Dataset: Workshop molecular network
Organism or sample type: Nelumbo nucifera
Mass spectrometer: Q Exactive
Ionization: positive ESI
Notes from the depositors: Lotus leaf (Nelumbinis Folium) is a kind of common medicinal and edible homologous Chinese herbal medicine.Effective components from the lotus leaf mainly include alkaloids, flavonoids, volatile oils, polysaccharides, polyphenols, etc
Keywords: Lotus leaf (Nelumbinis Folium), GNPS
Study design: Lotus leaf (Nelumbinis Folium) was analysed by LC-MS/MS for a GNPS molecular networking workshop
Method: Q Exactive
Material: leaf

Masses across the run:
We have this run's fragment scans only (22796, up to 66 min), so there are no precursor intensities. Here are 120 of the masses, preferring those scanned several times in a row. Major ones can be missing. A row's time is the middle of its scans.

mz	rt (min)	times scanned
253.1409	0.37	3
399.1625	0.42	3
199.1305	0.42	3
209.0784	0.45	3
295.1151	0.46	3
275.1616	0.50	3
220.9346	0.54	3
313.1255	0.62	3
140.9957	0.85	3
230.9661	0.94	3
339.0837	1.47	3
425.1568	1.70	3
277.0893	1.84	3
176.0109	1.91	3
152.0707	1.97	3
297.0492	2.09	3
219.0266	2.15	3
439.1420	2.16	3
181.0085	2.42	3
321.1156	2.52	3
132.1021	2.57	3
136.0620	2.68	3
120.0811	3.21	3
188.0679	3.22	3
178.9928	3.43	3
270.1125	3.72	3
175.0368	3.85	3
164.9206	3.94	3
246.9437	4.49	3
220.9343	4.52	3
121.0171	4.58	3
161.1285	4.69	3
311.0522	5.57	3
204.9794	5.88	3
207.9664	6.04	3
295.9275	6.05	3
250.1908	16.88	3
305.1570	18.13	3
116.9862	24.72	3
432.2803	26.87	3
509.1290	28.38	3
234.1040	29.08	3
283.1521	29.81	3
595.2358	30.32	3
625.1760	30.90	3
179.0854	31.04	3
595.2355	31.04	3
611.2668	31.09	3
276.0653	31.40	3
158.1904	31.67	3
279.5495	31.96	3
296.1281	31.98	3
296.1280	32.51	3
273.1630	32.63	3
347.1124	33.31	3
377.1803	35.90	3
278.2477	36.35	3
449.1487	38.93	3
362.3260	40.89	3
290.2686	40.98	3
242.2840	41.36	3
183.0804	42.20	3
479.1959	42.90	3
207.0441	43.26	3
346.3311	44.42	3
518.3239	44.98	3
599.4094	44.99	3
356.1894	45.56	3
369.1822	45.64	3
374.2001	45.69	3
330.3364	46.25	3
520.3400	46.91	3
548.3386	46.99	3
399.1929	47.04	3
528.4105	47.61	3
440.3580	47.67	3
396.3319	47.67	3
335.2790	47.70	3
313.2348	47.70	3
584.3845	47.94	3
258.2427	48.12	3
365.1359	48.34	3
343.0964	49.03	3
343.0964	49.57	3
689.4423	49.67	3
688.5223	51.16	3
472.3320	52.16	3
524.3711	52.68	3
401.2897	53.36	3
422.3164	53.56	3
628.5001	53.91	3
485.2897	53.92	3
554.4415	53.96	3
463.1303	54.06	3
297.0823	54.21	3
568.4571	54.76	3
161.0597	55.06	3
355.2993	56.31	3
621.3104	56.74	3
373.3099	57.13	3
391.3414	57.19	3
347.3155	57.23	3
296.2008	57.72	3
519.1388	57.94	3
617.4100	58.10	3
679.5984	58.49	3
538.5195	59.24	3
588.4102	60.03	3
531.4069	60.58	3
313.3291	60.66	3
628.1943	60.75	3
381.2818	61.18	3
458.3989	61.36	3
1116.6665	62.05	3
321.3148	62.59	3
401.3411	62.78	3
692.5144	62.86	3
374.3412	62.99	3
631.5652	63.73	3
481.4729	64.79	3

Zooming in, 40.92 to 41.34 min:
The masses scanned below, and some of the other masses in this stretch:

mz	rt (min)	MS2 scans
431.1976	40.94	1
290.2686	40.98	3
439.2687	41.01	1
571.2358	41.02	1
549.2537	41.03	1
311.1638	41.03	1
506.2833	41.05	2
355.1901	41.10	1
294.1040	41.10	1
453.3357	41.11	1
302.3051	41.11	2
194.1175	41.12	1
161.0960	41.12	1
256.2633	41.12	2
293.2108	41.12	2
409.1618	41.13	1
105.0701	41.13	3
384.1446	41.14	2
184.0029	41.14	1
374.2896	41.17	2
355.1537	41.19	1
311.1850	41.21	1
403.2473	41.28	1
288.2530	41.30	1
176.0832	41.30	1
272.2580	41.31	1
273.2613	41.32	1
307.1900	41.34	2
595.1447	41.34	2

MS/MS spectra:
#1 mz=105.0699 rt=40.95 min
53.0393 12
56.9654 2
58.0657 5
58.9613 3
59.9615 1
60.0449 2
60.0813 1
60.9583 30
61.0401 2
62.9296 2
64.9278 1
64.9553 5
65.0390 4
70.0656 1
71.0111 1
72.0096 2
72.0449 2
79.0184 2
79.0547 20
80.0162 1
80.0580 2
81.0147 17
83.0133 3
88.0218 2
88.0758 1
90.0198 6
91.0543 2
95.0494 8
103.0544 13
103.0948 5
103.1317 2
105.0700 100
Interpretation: Ion formula C8H9+; adduct and structure open.

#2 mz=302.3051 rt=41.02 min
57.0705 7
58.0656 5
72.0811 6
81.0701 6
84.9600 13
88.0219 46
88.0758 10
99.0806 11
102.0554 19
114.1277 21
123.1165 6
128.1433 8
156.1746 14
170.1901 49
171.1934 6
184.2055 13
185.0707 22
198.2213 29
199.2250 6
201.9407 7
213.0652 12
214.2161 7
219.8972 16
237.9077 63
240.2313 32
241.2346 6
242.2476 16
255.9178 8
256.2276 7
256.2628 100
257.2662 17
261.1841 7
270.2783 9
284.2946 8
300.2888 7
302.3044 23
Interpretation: Tentative composition C18H40NO2+.

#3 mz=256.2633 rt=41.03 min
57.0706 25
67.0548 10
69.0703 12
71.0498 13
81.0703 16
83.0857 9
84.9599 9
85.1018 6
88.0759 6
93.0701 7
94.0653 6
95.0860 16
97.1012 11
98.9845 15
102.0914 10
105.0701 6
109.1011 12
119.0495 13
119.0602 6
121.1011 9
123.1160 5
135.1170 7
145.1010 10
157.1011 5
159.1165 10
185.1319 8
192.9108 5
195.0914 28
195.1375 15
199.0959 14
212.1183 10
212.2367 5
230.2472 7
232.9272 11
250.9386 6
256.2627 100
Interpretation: Tentative composition C16H34NO+.
Annotated peaks: 57.0706 C4H9+; 67.0548 C5H7+; 69.0703 C5H9+; 71.0498 C4H7O+; 81.0703 C6H9+; 83.0857 C6H11+; 85.1018 C6H13+; 88.0759 C4H10NO+; 93.0701 C7H9+; 95.0860 C7H11+; 97.1012 C7H13+; 102.0914 C5H12NO+; 109.1011 C8H13+; 121.1011 C9H13+; 123.1160 C9H15+; 135.1170 C10H15+; 212.2367 C14H30N+; 230.2472 C14H32NO+; 256.2627 C16H34NO+ precursor

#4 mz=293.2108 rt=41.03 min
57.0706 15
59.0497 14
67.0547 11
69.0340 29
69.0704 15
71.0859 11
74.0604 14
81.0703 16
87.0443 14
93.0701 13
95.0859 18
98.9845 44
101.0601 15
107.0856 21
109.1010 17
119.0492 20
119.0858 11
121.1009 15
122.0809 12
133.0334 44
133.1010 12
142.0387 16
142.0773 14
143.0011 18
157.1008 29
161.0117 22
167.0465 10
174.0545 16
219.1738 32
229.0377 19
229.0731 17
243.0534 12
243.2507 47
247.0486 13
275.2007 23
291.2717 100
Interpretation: Tentative composition C18H29O3+. Much of the strong signal is not assigned to this ion.

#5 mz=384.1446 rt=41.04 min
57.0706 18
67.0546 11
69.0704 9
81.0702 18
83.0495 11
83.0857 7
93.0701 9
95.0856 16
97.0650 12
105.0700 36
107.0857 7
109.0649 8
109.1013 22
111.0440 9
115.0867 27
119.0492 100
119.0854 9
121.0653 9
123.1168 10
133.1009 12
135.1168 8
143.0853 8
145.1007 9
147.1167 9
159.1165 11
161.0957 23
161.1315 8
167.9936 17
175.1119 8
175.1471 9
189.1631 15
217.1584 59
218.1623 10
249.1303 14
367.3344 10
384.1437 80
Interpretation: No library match. Candidate ion formulas, none certain: C22H26NOS2+, score 0.22. Low-mass fragments fit 159.1165 C12H15+, 147.1167 C11H15+, 143.0853 C11H11+, 135.1168 C10H15+, 133.1009 C10H13+, 123.1168 C9H15+, 121.0653 C8H9O+, 119.0854 C9H11+, 115.0867 C5H11N2O+, 111.0440 C6H7O2+, 109.1013 C8H13+, 109.0649 C7H9O+, 107.0857 C8H11+, 105.0700 C8H9+, 97.0650 C6H9O+, 95.0856 C7H11+, 93.0701 C7H9+, 83.0857 C6H11+, 83.0495 C5H7O+, 81.0702 C6H9+, 69.0704 C5H9+, 67.0546 C5H7+.

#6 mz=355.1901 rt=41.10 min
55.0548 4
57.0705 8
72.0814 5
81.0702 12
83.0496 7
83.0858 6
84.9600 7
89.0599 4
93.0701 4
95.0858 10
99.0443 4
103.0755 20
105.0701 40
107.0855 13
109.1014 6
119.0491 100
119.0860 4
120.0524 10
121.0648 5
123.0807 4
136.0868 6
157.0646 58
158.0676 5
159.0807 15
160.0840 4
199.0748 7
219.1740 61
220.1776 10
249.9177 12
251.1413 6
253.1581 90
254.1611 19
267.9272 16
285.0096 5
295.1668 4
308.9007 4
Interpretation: C22H27O4+; most likely C22H26O4 as [M+H]+. No structure assigned. Likely class: Steroids and steroid derivatives.
Annotated peaks: 55.0548 C4H7+; 57.0705 C4H9+; 81.0702 C6H9+; 83.0496 C5H7O+; 83.0858 C6H11+; 93.0701 C7H9+; 95.0858 C7H11+; 99.0443 C5H7O2+; 103.0755 C5H11O2+; 105.0701 C8H9+; 107.0855 C8H11+; 109.1014 C8H13+; 119.0491 C8H7O+; 119.0860 C9H11+; 121.0648 C8H9O+; 123.0807 C8H11O+; 157.0646 C11H9O+; 159.0807 C11H11O+; 199.0748 C13H11O2+; 219.1740 C15H23O+; 253.1581 C18H21O+
Structure candidates for C22H26O4 [M+H]+, most likely first: CC(=O)Oc1ccc2c(c1)C=CC1C2CCC2(C)C(OC(C)=O)CCC12 (in silico) (0.11); none of these (0.89)

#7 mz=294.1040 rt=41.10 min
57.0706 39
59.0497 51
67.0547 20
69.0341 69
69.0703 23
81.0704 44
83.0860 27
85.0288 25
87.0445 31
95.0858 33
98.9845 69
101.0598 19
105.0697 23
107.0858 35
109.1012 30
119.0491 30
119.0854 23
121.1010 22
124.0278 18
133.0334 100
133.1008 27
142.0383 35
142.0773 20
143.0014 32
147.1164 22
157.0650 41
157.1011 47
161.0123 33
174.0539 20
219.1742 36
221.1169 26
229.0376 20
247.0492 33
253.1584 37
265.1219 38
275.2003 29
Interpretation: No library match. No confident formula. Low-mass fragments fit 87.0445 C4H7O2+, 85.0288 C4H5O2+, 83.0860 C6H11+, 81.0704 C6H9+, 69.0703 C5H9+, 67.0547 C5H7+, 59.0497 C3H7O+.

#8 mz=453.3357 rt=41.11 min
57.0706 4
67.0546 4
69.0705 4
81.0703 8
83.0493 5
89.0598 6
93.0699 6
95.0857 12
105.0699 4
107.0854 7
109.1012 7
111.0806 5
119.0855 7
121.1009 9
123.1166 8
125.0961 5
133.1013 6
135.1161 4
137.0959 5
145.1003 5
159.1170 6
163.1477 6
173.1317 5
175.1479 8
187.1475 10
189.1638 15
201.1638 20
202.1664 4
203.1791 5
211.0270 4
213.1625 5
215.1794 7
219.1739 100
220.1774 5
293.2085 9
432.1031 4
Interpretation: Ion formula C30H45O3+; adduct and structure open.
Annotated peaks: 67.0546 C5H7+; 69.0705 C5H9+; 81.0703 C6H9+; 83.0493 C5H7O+; 93.0699 C7H9+; 95.0857 C7H11+; 107.0854 C8H11+; 109.1012 C8H13+; 111.0806 C7H11O+; 119.0855 C9H11+; 121.1009 C9H13+; 123.1166 C9H15+; 125.0961 C8H13O+; 133.1013 C10H13+; 135.1161 C10H15+; 137.0959 C9H13O+; 145.1003 C11H13+; 159.1170 C12H15+; 163.1477 C12H19+; 173.1317 C13H17+; 175.1479 C13H19+; 187.1475 C14H19+; 189.1638 C14H21+; 201.1638 C15H21+; 203.1791 C15H23+; 215.1794 C16H23+; 219.1739 C15H23O+

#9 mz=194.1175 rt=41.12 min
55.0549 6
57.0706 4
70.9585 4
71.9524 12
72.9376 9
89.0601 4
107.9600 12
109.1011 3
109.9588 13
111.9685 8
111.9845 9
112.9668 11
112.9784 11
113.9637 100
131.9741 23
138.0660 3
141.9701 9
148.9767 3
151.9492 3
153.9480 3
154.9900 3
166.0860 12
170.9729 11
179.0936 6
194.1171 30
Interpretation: C11H16NO2+; most likely C11H15NO2 as [M+H]+. No structure assigned. Much of the strong signal is not assigned to this ion.

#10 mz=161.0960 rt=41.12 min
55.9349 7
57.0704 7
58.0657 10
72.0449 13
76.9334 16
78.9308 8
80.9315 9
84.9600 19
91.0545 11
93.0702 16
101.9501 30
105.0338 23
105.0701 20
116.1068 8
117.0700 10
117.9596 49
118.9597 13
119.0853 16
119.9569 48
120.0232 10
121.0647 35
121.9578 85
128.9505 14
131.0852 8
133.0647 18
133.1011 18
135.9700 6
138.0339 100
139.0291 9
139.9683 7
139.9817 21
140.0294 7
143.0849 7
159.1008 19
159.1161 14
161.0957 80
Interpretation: Tentative composition C11H13O+. This spectrum alone may not be enough to confirm it. Much of the strong signal is not assigned to this ion.

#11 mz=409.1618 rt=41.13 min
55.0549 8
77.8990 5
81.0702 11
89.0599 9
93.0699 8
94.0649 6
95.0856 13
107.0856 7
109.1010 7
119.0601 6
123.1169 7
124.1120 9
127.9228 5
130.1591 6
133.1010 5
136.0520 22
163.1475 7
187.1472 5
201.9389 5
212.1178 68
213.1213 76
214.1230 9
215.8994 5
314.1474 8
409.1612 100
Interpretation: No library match. No confident formula. Low-mass fragments fit 133.1010 C10H13+, 130.1591 C8H20N+, 124.1120 C8H14N+, 123.1169 C9H15+, 119.0601 C7H7N2+, 109.1010 C8H13+, 107.0856 C8H11+, 95.0856 C7H11+, 94.0649 C6H8N+, 93.0699 C7H9+, 89.0599 C4H9O2+, 81.0702 C6H9+.

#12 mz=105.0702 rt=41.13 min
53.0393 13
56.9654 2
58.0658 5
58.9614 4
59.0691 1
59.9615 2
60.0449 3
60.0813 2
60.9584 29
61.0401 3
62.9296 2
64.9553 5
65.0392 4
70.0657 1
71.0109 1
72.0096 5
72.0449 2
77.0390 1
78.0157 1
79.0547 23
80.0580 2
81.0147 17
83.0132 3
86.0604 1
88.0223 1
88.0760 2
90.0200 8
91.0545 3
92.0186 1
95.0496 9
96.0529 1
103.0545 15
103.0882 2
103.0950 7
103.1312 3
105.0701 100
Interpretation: Ion formula C8H9+; adduct and structure open.

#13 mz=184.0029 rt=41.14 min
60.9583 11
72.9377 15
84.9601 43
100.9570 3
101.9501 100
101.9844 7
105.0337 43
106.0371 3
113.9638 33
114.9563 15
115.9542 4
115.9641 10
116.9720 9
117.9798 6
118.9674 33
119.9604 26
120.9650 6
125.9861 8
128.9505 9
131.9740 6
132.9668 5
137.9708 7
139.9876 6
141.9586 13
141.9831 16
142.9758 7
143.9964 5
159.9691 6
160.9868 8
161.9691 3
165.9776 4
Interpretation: Reads as inorganic or metal-containing ion.

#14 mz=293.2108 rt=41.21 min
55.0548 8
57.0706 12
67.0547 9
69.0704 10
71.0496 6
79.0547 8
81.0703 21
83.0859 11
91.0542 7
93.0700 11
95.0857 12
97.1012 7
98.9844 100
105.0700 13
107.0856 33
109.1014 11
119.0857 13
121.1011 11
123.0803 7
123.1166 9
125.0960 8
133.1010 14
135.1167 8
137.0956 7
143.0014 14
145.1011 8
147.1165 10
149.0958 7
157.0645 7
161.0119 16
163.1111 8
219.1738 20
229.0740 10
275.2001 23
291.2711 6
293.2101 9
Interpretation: Tentative composition C18H29O3+. A better scan would help confirm this.
Annotated peaks: 55.0548 C4H7+; 57.0706 C4H9+; 67.0547 C5H7+; 69.0704 C5H9+; 71.0496 C4H7O+; 79.0547 C6H7+; 81.0703 C6H9+; 83.0859 C6H11+; 91.0542 C7H7+; 93.0700 C7H9+; 95.0857 C7H11+; 97.1012 C7H13+; 105.0700 C8H9+; 107.0856 C8H11+; 109.1014 C8H13+; 119.0857 C9H11+; 121.1011 C9H13+; 123.0803 C8H11O+; 123.1166 C9H15+; 125.0960 C8H13O+; 133.1010 C10H13+; 135.1167 C10H15+; 137.0956 C9H13O+; 145.1011 C11H13+; 147.1165 C11H15+; 149.0958 C10H13O+; 157.0645 C11H9O+; 163.1111 C11H15O+; 219.1738 C15H23O+; 275.2001 C18H27O2+; 293.2101 C18H29O3+ precursor

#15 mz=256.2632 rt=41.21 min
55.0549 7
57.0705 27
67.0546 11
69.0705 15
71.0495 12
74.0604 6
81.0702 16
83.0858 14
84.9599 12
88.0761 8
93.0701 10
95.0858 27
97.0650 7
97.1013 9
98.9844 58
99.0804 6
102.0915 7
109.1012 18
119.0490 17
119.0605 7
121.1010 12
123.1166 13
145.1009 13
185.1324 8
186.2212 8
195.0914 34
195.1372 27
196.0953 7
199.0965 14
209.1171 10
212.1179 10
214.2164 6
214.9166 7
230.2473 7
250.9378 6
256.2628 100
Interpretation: Tentative composition C16H34NO+.

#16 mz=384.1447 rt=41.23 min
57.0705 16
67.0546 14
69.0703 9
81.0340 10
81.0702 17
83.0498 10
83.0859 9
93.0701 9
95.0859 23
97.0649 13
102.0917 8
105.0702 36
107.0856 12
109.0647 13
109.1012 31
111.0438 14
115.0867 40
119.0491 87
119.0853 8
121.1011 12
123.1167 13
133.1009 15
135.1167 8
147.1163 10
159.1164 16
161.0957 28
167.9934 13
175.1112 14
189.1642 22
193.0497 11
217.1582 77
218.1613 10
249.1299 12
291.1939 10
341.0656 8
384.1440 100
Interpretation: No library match. No confident formula. Low-mass fragments fit 135.1167 C10H15+, 133.1009 C10H13+, 123.1167 C9H15+, 121.1011 C9H13+, 119.0853 C9H11+, 115.0867 C5H11N2O+, 111.0438 C6H7O2+, 109.1012 C8H13+, 109.0647 C7H9O+, 107.0856 C8H11+, 105.0702 C8H9+, 102.0917 C5H12NO+, 97.0649 C6H9O+, 95.0859 C7H11+, 93.0701 C7H9+, 83.0859 C6H11+, 81.0702 C6H9+, 81.0340 C5H5O+, 69.0703 C5H9+, 67.0546 C5H7+.

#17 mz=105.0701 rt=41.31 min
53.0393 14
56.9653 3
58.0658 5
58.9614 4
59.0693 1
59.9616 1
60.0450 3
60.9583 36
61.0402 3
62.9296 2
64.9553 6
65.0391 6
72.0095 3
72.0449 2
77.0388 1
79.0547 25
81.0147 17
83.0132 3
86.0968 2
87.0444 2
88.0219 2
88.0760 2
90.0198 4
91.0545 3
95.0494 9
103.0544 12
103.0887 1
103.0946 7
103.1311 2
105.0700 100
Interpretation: Ion formula C8H9+; adduct and structure open.

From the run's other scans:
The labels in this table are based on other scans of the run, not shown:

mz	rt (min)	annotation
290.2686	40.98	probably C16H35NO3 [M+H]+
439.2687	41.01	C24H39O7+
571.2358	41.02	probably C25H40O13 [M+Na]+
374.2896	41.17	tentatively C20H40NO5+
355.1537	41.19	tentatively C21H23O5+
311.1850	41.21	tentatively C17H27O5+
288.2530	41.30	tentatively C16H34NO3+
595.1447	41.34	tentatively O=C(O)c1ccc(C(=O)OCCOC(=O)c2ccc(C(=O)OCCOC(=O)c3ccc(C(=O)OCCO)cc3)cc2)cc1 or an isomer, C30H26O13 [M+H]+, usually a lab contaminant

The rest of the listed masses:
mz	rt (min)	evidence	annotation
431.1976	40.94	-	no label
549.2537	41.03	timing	probably [M+H]+ of the molecule that gives 571.2358 (C25H40O13)
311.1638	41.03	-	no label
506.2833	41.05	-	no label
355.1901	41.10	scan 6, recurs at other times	probably C22H26O4 [M+H]+ (perhaps background, or a peak's tail)
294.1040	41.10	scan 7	no label
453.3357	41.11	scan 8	C30H45O3+
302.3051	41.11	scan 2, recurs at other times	tentatively C18H40NO2+ (perhaps background, or a peak's tail)
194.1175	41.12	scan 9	probably C11H15NO2 [M+H]+ (the spectrum may be mixed)
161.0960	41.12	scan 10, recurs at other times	tentatively C11H13O+ (the spectrum may be mixed) (perhaps background, or a peak's tail)
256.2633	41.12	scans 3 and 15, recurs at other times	tentatively C16H34NO+ (perhaps background, or a peak's tail)
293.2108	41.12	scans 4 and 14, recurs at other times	tentatively C18H29O3+ (the spectrum may be mixed) (perhaps background, or a peak's tail)
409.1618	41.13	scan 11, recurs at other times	no label (perhaps background, or a peak's tail)
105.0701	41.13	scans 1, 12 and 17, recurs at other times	probably C8H9+ (perhaps background, or a peak's tail)
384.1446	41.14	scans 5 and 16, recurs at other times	no label (perhaps background, or a peak's tail)
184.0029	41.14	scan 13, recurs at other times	probably an inorganic or metal-containing ion (perhaps background, or a peak's tail)
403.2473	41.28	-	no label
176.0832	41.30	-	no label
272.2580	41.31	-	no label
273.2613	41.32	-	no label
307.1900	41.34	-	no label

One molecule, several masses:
- At 41.02 min, 2 masses probably come from one molecule, C25H40O13: 571.2358 [M+Na]+ and 549.2537 [M+H]+.